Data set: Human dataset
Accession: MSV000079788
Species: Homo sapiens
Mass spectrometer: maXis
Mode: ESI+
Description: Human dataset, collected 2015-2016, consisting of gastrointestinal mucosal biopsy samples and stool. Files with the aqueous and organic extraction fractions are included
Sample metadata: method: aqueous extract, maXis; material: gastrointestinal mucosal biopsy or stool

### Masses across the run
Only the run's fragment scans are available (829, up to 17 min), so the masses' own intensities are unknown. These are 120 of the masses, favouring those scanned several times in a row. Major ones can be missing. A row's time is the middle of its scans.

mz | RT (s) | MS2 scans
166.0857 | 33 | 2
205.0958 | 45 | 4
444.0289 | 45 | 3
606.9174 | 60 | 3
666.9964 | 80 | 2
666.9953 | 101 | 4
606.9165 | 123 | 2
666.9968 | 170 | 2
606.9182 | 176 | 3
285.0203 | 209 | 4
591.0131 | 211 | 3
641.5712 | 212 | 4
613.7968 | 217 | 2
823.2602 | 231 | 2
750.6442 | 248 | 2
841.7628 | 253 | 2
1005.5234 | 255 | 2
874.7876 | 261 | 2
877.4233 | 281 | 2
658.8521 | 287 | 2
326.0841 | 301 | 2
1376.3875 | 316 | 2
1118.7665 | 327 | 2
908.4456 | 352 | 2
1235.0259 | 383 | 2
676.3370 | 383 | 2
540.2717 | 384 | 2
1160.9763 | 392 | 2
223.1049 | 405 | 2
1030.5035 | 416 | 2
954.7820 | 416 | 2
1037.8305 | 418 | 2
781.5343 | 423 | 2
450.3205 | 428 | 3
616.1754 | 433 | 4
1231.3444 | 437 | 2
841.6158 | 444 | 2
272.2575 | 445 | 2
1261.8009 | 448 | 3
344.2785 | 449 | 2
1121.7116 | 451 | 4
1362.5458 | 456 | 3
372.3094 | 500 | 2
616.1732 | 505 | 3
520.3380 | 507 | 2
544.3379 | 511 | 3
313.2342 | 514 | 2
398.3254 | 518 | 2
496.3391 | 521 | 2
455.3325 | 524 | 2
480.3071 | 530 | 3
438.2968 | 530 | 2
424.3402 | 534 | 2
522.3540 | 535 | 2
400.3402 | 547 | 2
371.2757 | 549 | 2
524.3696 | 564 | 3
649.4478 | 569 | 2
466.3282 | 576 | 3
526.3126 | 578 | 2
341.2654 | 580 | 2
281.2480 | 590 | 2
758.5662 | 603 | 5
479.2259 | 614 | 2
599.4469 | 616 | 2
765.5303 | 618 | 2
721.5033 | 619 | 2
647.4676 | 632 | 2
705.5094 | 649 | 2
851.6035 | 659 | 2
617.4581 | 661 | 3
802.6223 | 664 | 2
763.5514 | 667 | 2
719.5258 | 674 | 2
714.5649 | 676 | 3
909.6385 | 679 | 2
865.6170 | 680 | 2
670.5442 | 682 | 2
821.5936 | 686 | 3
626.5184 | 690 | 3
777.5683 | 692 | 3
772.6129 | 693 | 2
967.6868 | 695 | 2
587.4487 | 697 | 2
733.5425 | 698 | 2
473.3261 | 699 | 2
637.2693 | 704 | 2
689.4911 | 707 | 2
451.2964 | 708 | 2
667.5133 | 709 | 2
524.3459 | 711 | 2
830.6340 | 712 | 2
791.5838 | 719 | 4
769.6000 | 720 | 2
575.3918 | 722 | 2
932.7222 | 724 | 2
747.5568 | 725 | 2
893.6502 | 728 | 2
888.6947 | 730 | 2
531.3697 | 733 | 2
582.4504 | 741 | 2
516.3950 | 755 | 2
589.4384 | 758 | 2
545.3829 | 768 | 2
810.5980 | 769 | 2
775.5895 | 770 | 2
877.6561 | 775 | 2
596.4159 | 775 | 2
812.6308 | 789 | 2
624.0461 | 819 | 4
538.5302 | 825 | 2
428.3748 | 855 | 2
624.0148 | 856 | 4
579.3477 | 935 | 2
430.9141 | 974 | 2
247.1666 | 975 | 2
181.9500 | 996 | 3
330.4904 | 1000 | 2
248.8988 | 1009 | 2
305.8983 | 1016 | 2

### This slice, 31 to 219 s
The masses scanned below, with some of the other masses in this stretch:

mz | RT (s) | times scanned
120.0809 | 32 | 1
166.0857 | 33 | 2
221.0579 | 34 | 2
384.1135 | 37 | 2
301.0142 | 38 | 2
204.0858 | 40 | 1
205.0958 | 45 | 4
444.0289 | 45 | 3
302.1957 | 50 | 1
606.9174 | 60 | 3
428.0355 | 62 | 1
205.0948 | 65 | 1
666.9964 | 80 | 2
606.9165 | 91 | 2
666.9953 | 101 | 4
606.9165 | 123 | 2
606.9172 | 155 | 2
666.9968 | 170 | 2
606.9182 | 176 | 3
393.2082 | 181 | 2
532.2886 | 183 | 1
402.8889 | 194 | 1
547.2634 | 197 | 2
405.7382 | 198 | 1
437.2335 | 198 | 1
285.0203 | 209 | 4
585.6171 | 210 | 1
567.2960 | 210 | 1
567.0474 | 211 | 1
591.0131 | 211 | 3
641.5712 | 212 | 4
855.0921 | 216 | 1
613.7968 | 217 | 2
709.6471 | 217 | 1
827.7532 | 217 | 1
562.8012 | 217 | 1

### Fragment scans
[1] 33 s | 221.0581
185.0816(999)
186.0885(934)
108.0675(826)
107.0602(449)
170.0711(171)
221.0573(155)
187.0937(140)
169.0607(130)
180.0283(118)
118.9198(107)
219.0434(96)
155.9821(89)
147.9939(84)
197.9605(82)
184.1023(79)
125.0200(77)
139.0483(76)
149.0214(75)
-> Likely formula C10H9ClN4 ([M+H]+, ion C10H10ClN4+). Estimated probability 0.76.
Peak assignments:
- 221.0573 C10H10ClN4+ (precursor)
- 185.0816 C10H9N4+
- 170.0711 C10H8N3+
- 107.0602 C6H7N2+
Candidates for C10H9ClN4 [M+H]+, with the chance of each:
- 4-N-(6-chloropyridazin-3-yl)benzene-1,4-diamine, Nc1ccc(Nc2ccc(Cl)nn2)cc1, p=0.22
- other, p=0.78

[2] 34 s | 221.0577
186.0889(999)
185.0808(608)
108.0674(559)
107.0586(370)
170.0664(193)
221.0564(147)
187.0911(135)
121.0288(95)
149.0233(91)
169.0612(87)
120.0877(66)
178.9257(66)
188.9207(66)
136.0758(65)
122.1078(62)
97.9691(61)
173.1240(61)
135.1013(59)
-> Likely formula C10H9ClN4 ([M+H]+, ion C10H10ClN4+). A better scan would help confirm this. Estimated probability 0.76.
Peak assignments:
- 221.0564 C10H10ClN4+ (precursor)
- 185.0808 C10H9N4+

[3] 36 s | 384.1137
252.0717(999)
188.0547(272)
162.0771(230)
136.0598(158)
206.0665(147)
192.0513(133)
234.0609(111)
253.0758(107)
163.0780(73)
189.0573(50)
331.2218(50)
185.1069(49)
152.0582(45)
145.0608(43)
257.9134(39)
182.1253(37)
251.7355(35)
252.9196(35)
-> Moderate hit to S-N6-succinyladenosine, O=C(O)CC(Nc1ncnc2c1ncn2C1OC(CO)C(O)C1O)C(=O)O; C14H17N5O8 as [M+H]+. The formula is firmer than the structure.
Peak assignments:
- 252.0717 C9H10N5O4+
- 162.0771 C7H8N5+
- 136.0598 C4H10NO4+

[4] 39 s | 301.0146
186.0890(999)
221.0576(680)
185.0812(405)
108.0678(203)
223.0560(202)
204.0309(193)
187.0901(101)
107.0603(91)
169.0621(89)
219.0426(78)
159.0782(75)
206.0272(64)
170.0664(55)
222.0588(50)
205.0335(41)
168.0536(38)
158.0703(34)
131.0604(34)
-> Neutral losses: SO3 to 221.0576. Formula candidates: C10H10ClN4O3S+, score 0.17. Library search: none.

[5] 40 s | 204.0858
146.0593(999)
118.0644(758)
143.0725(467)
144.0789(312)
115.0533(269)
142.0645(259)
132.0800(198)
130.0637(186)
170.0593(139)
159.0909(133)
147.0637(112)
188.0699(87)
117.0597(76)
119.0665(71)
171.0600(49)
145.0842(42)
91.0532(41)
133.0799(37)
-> Ion formula probably C8H14NO5+. The call may need more than this one scan. Much of the strong signal is not assigned to this ion.

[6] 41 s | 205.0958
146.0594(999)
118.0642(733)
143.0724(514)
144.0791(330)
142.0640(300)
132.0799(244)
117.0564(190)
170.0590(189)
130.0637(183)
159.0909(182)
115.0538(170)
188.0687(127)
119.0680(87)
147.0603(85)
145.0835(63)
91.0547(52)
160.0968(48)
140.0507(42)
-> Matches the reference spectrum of Tryptophan. Formula C11H12N2O2, ion [M+H]+, structure NC(Cc1c[nH]c2ccccc12)C(=O)O.
Peak assignments:
- 188.0687 C11H10NO2+
- 170.0590 C11H8NO+
- 159.0909 C10H11N2+ tryptophan immonium
- 146.0594 C9H8NO+
- 144.0791 C10H10N+
- 142.0640 C10H8N+
- 132.0799 C9H10N+
- 130.0637 C9H8N+ indolylmethyl (quinolinium)
- 118.0642 C8H8N+
- 115.0538 C9H7+
- 91.0547 C7H7+

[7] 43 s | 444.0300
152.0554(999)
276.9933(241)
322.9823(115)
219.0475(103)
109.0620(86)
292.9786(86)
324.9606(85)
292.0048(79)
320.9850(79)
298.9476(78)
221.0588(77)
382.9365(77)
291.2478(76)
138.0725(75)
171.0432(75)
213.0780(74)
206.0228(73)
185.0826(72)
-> Ion formula probably C10H16N5O11P2+. Estimated probability 0.84.
Peak assignments:
- 322.9823 C8H9N2O8P2+
Candidates for C10H15N5O11P2 [M+H]+, with the chance of each:
- Guanosine diphosphate, Nc1nc(=O)c2ncn(C3OC(COP(=O)(O)OP(=O)(O)O)C(O)C3O)c2[nH]1, p=0.38
- Nc1nc2c(ncn2C2OC(CO)C(OP(=O)(O)OP(=O)(O)O)C2O)c(=O)[nH]1, p=0.05
- Nc1nc2c(ncn2C2OC(CO)C(OP(=O)(O)O)C2OP(=O)(O)O)c(=O)[nH]1, p=0.03
- other, p=0.54

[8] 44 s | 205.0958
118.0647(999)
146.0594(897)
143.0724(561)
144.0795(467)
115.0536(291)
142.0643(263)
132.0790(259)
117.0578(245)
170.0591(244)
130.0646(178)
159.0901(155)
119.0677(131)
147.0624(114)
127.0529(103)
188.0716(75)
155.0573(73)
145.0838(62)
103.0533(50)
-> C11H12N2O2, seen as [M+H]+. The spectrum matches Tryptophan, NC(Cc1c[nH]c2ccccc12)C(=O)O (MSI level 2).
Peak assignments:
- 188.0716 C11H10NO2+
- 170.0591 C11H8NO+
- 159.0901 C10H11N2+ tryptophan immonium
- 146.0594 C9H8NO+
- 144.0795 C10H10N+
- 142.0643 C10H8N+
- 132.0790 C9H10N+
- 130.0646 C9H8N+ indolylmethyl (quinolinium)
- 127.0529 C10H7+
- 118.0647 C8H8N+
- 115.0536 C9H7+

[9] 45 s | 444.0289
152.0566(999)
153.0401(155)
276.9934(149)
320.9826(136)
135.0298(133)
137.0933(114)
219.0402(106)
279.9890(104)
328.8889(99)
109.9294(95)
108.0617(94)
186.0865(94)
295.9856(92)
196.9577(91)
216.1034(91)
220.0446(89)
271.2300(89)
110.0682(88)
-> Ion formula probably C10H16N5O11P2+. Estimated probability 0.84.
Peak assignments:
- 196.9577 C2H2N2O7P+
- 186.0865 C7H12N3O3+
- 135.0298 C5H3N4O+
Candidates for C10H15N5O11P2 [M+H]+, with the chance of each:
- Guanosine diphosphate, Nc1nc(=O)c2ncn(C3OC(COP(=O)(O)OP(=O)(O)O)C(O)C3O)c2[nH]1, p=0.38
- Nc1nc2c(ncn2C2OC(CO)C(OP(=O)(O)OP(=O)(O)O)C2O)c(=O)[nH]1, p=0.05
- Nc1nc2c(ncn2C2OC(CO)C(OP(=O)(O)O)C2OP(=O)(O)O)c(=O)[nH]1, p=0.03
- other, p=0.54

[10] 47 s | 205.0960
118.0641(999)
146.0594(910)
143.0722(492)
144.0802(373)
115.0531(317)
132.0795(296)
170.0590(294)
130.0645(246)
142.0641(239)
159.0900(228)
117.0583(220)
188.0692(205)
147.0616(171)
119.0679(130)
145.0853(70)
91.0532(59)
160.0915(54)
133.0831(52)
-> [M+H]+ of Tryptophan (C11H12N2O2); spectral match. NC(Cc1c[nH]c2ccccc12)C(=O)O.
Peak assignments:
- 188.0692 C11H10NO2+
- 170.0590 C11H8NO+
- 159.0900 C10H11N2+ tryptophan immonium
- 146.0594 C9H8NO+
- 144.0802 C10H10N+
- 142.0641 C10H8N+
- 132.0795 C9H10N+
- 130.0645 C9H8N+ indolylmethyl (quinolinium)
- 118.0641 C8H8N+
- 115.0531 C9H7+
- 91.0532 C7H7+

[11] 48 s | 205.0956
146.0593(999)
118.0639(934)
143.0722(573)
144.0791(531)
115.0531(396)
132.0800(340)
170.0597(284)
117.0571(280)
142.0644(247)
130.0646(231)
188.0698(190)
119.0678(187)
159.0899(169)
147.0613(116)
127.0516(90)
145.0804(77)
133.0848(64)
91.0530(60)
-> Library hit: Tryptophan; C11H12N2O2; [M+H]+; C(=O)(O)C(N)Cc1c[nH]c2ccccc12.
Peak assignments:
- 188.0698 C11H10NO2+
- 170.0597 C11H8NO+
- 159.0899 C10H11N2+ tryptophan immonium
- 146.0593 C9H8NO+
- 144.0791 C10H10N+
- 142.0644 C10H8N+
- 132.0800 C9H10N+
- 130.0646 C9H8N+ indolylmethyl (quinolinium)
- 118.0639 C8H8N+
- 115.0531 C9H7+
- 91.0530 C7H7+

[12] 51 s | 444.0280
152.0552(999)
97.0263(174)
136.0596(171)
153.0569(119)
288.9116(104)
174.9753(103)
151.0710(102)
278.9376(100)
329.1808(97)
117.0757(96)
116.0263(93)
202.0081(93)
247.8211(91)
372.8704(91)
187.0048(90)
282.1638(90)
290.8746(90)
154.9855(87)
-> Ion formula probably C10H16N5O11P2+. Estimated probability 0.73.
Peak assignments:
- 202.0081 C5H4N3O6+
- 151.0710 C4H11N2O4+
- 136.0596 C4H10NO4+
Candidates for C10H15N5O11P2 [M+H]+, with the chance of each:
- Guanosine diphosphate, Nc1nc(=O)c2ncn(C3OC(COP(=O)(O)OP(=O)(O)O)C(O)C3O)c2[nH]1, p=0.28
- Nc1nc2c(ncn2C2OC(COP(=O)(O)O)C(OP(=O)(O)O)C2O)c(=O)[nH]1, p=0.09
- Nc1[nH]c(=O)nc2c1ncn2C1OC(COP(=O)(O)OP(=O)(O)O)C(O)C1O, p=0.03
- other, p=0.60

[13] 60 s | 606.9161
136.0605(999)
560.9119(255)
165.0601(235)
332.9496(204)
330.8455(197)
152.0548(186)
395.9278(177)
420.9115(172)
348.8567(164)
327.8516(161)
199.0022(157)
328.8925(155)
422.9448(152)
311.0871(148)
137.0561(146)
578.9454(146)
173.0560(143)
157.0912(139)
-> Neutral losses: CH2O2 to 560.9119. No confident formula. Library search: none.

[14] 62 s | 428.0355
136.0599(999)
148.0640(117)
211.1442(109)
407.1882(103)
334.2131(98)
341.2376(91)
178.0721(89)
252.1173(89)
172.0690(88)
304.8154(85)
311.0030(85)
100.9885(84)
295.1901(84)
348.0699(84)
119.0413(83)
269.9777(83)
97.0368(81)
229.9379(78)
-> Ion formula probably C10H16N5O10P2+. Estimated probability 0.84.
Peak assignments:
- 348.0699 C10H15N5O7P+
- 136.0599 C4H10NO4+
Candidates for C10H15N5O10P2 [M+H]+, with the chance of each:
- Adenosine 3',5'-diphosphate, Nc1ncnc2c1ncn2C1OC(COP(=O)(O)O)C(OP(=O)(O)O)C1O, p=0.07
- Adenosine 5'-diphosphate, Nc1ncnc2c1ncn2C1OC(COP(=O)(O)OP(=O)(O)O)C(O)C1O, p=0.04
- Nc1ncnc2c1ncn2C1OC(C(O)P(=O)(O)OP(=O)(O)O)C(O)C1O, p=0.03
- adenosine-2'-5'-diphosphate, Nc1ncnc2c1ncn2C1OC(COP(=O)(O)O)C(O)C1OP(=O)(O)O, p=0.03
- Nc1ncnc2c1ncn2C1OC(CO)C(O)C1OP(=O)(O)OP(=O)(O)O, p=0.03
- other, p=0.80

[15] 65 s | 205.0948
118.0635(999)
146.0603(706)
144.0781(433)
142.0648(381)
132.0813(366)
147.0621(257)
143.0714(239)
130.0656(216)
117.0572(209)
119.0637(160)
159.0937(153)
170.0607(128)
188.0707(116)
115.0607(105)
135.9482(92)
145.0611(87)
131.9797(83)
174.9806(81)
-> Tentatively Tryptophan, NC(Cc1c[nH]c2ccccc12)C(=O)O (C11H12N2O2, [M+H]+). Estimated probability 0.69.
Peak assignments:
- 188.0707 C11H10NO2+
- 170.0607 C11H8NO+
- 146.0603 C9H8NO+
- 142.0648 C10H8N+
- 132.0813 C9H10N+
- 130.0656 C9H8N+
- 118.0635 C8H8N+
Candidates for C11H12N2O2 [M+H]+, with the chance of each:
- Tryptophan, NC(Cc1c[nH]c2ccccc12)C(=O)O, p=0.69
- other, p=0.31

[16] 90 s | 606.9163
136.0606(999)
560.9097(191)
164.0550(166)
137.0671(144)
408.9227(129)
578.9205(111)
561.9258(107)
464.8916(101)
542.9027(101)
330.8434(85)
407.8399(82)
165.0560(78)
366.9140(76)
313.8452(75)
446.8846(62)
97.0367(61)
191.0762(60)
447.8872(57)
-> Neutral losses: CO to 578.9205, CH2O2 to 560.9097, CH2O2 + H2O to 542.9027. No confident formula. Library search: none.

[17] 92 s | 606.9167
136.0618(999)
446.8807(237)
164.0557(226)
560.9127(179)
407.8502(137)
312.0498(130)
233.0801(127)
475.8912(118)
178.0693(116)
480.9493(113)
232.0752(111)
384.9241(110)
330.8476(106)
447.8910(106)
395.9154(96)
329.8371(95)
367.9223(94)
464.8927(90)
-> Neutral losses: CH2O2 to 560.9127. No confident formula. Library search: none.

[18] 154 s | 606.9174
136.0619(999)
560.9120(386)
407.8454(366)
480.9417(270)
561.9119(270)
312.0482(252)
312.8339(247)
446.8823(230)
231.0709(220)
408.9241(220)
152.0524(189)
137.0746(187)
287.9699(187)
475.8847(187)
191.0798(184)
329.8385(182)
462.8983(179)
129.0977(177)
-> Neutral losses: CH2O2 to 560.9120. No confident formula. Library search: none.

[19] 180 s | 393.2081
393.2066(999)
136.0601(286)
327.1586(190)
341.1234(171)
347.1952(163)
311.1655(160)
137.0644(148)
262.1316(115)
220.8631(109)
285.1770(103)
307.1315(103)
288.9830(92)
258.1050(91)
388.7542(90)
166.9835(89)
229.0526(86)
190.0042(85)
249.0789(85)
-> Ion formula probably C16H34NaO9+. Another ion of the same compound would help confirm this.

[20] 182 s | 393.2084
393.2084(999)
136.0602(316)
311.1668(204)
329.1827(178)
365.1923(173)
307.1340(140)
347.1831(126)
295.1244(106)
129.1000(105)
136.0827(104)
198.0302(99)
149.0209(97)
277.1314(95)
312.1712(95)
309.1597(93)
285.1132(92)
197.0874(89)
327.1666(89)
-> Ion formula probably C16H34NaO9+. Another ion of the same compound would help confirm this.

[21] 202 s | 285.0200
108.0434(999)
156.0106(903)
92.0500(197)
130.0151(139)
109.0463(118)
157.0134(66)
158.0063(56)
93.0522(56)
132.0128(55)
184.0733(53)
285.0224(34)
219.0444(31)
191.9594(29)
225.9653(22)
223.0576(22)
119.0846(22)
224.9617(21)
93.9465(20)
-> Likely Sulfachloropyridazine, Nc1ccc(S(=O)(=O)Nc2ccc(Cl)nn2)cc1 (C10H9ClN4O2S, [M+H]+). Estimated probability 0.76. Likely class: Benzene and substituted derivatives.
Peak assignments:
- 285.0224 C10H10ClN4O2S+ (precursor)
- 156.0106 C6H6NO2S+
- 130.0151 C4H5ClN3+
- 108.0434 C6H6NO+
- 92.0500 C6H6N+
Candidates for C10H9ClN4O2S [M+H]+, with the chance of each:
- Sulfachloropyridazine, Nc1ccc(S(=O)(=O)Nc2ccc(Cl)nn2)cc1, p=0.76
- Sulfaclozine, Nc1ccc(S(=O)(=O)Nc2cncc(Cl)n2)cc1, p=0.04
- other, p=0.20

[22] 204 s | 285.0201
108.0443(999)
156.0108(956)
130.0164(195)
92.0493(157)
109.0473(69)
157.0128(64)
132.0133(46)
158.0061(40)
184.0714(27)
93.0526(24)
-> Likely Sulfachloropyridazine, Nc1ccc(S(=O)(=O)Nc2ccc(Cl)nn2)cc1 (C10H9ClN4O2S, [M+H]+). Estimated probability 0.78.
Peak assignments:
- 156.0108 C6H6NO2S+
- 130.0164 C4H5ClN3+
- 108.0443 C6H6NO+
- 92.0493 C6H6N+
Candidates for C10H9ClN4O2S [M+H]+, with the chance of each:
- Sulfachloropyridazine, Nc1ccc(S(=O)(=O)Nc2ccc(Cl)nn2)cc1, p=0.78
- Sulfaclozine, Nc1ccc(S(=O)(=O)Nc2cncc(Cl)n2)cc1, p=0.04
- other, p=0.18

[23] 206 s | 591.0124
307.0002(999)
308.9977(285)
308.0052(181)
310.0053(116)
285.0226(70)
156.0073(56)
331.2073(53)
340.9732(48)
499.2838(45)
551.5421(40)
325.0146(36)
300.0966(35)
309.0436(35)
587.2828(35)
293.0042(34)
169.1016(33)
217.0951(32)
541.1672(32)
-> Comes out with scan 21, and together they fit one molecule, C10H9ClN4O2S, as [M+H]+ there and [2M+Na]+ here. That would make the ion C20H18Cl2N8NaO4S2+.

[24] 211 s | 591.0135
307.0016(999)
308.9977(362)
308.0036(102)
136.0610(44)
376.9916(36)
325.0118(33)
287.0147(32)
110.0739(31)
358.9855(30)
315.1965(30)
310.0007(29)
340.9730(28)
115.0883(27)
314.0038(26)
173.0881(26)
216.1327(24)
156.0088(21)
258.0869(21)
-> Appears at about the same time as scan 21, and the two masses fit one molecule, C10H9ClN4O2S, as [M+H]+ there and [2M+Na]+ here. The ion is then C20H18Cl2N8NaO4S2+.

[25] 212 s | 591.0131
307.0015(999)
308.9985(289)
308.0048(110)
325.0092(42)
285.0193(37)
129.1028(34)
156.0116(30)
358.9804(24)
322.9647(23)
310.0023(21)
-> Elutes with scan 21, and the two masses fit one molecule, C10H9ClN4O2S, as [M+H]+ there and [2M+Na]+ here. The ion is then C20H18Cl2N8NaO4S2+.

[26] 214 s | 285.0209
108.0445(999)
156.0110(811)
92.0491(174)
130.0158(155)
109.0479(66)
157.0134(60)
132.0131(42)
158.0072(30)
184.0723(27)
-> Likely Sulfachloropyridazine, Nc1ccc(S(=O)(=O)Nc2ccc(Cl)nn2)cc1 (C10H9ClN4O2S, [M+H]+). Estimated probability 0.78. Likely class: Benzene and substituted derivatives.
Peak assignments:
- 156.0110 C6H6NO2S+
- 130.0158 C4H5ClN3+
- 108.0445 C6H6NO+
- 92.0491 C6H6N+
Candidates for C10H9ClN4O2S [M+H]+, with the chance of each:
- Sulfachloropyridazine, Nc1ccc(S(=O)(=O)Nc2ccc(Cl)nn2)cc1, p=0.78
- Sulfaclozine, Nc1ccc(S(=O)(=O)Nc2cncc(Cl)n2)cc1, p=0.04
- other, p=0.18

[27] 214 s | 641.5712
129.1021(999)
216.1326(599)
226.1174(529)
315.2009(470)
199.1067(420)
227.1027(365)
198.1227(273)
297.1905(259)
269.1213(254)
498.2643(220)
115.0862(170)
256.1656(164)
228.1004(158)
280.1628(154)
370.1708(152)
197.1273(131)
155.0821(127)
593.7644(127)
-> By mass alone: 115.0862 C5H11N2O+. No confident formula. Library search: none.

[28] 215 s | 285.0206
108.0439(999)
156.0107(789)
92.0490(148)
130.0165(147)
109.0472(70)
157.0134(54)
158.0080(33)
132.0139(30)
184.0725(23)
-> Likely Sulfachloropyridazine, Nc1ccc(S(=O)(=O)Nc2ccc(Cl)nn2)cc1 (C10H9ClN4O2S, [M+H]+). Estimated probability 0.78.
Peak assignments:
- 156.0107 C6H6NO2S+
- 130.0165 C4H5ClN3+
- 108.0439 C6H6NO+
- 92.0490 C6H6N+
Candidates for C10H9ClN4O2S [M+H]+, with the chance of each:
- Sulfachloropyridazine, Nc1ccc(S(=O)(=O)Nc2ccc(Cl)nn2)cc1, p=0.78
- Sulfaclozine, Nc1ccc(S(=O)(=O)Nc2cncc(Cl)n2)cc1, p=0.04
- other, p=0.18

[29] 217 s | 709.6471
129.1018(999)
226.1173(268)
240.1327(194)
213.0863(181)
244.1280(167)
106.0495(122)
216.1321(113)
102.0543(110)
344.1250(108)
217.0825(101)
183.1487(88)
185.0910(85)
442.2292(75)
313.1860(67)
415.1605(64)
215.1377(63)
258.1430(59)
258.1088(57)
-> By mass alone: 106.0495 C3H8NO3+, 102.0543 C4H8NO2+. No confident formula. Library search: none.

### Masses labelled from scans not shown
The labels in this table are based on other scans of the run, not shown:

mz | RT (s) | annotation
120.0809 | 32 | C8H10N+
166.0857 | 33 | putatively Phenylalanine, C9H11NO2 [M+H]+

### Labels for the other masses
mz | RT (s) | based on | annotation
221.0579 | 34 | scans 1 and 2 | probably C10H9ClN4 [M+H]+
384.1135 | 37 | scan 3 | tentatively S-N6-succinyladenosine or an isomer, C14H17N5O8 [M+H]+
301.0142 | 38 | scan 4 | unlabelled
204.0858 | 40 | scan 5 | tentatively C8H14NO5+ (the spectrum may be mixed)
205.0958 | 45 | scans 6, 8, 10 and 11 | putatively Tryptophan, C11H12N2O2 [M+H]+
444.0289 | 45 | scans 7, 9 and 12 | tentatively C10H16N5O11P2+
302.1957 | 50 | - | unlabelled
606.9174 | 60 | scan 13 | unlabelled
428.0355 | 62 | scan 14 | tentatively C10H16N5O10P2+
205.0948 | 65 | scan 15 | tentatively Tryptophan, C11H12N2O2 [M+H]+
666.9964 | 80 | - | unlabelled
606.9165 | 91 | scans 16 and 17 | unlabelled
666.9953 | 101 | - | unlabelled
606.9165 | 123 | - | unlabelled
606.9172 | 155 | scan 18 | unlabelled
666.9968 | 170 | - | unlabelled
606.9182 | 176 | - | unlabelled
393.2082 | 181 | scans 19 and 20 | tentatively C16H34NaO9+
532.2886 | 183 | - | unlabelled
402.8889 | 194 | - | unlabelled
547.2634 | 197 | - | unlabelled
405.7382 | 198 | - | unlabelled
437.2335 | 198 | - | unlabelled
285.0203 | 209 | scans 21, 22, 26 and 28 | likely Sulfachloropyridazine, C10H9ClN4O2S [M+H]+, often an added standard
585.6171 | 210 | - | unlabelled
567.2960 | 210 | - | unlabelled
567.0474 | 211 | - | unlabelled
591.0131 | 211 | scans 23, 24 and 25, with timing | probably [2M+Na]+ of the molecule that gives 285.0203 (likely Sulfachloropyridazine), often an added standard
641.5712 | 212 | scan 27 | unlabelled
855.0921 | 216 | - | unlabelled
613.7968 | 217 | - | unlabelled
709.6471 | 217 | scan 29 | unlabelled
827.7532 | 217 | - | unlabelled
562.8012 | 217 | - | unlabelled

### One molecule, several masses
- At 209 s, 2 masses probably come from one molecule, likely Sulfachloropyridazine (C10H9ClN4O2S), often an added standard: 285.0203 [M+H]+ and 591.0131 [2M+Na]+.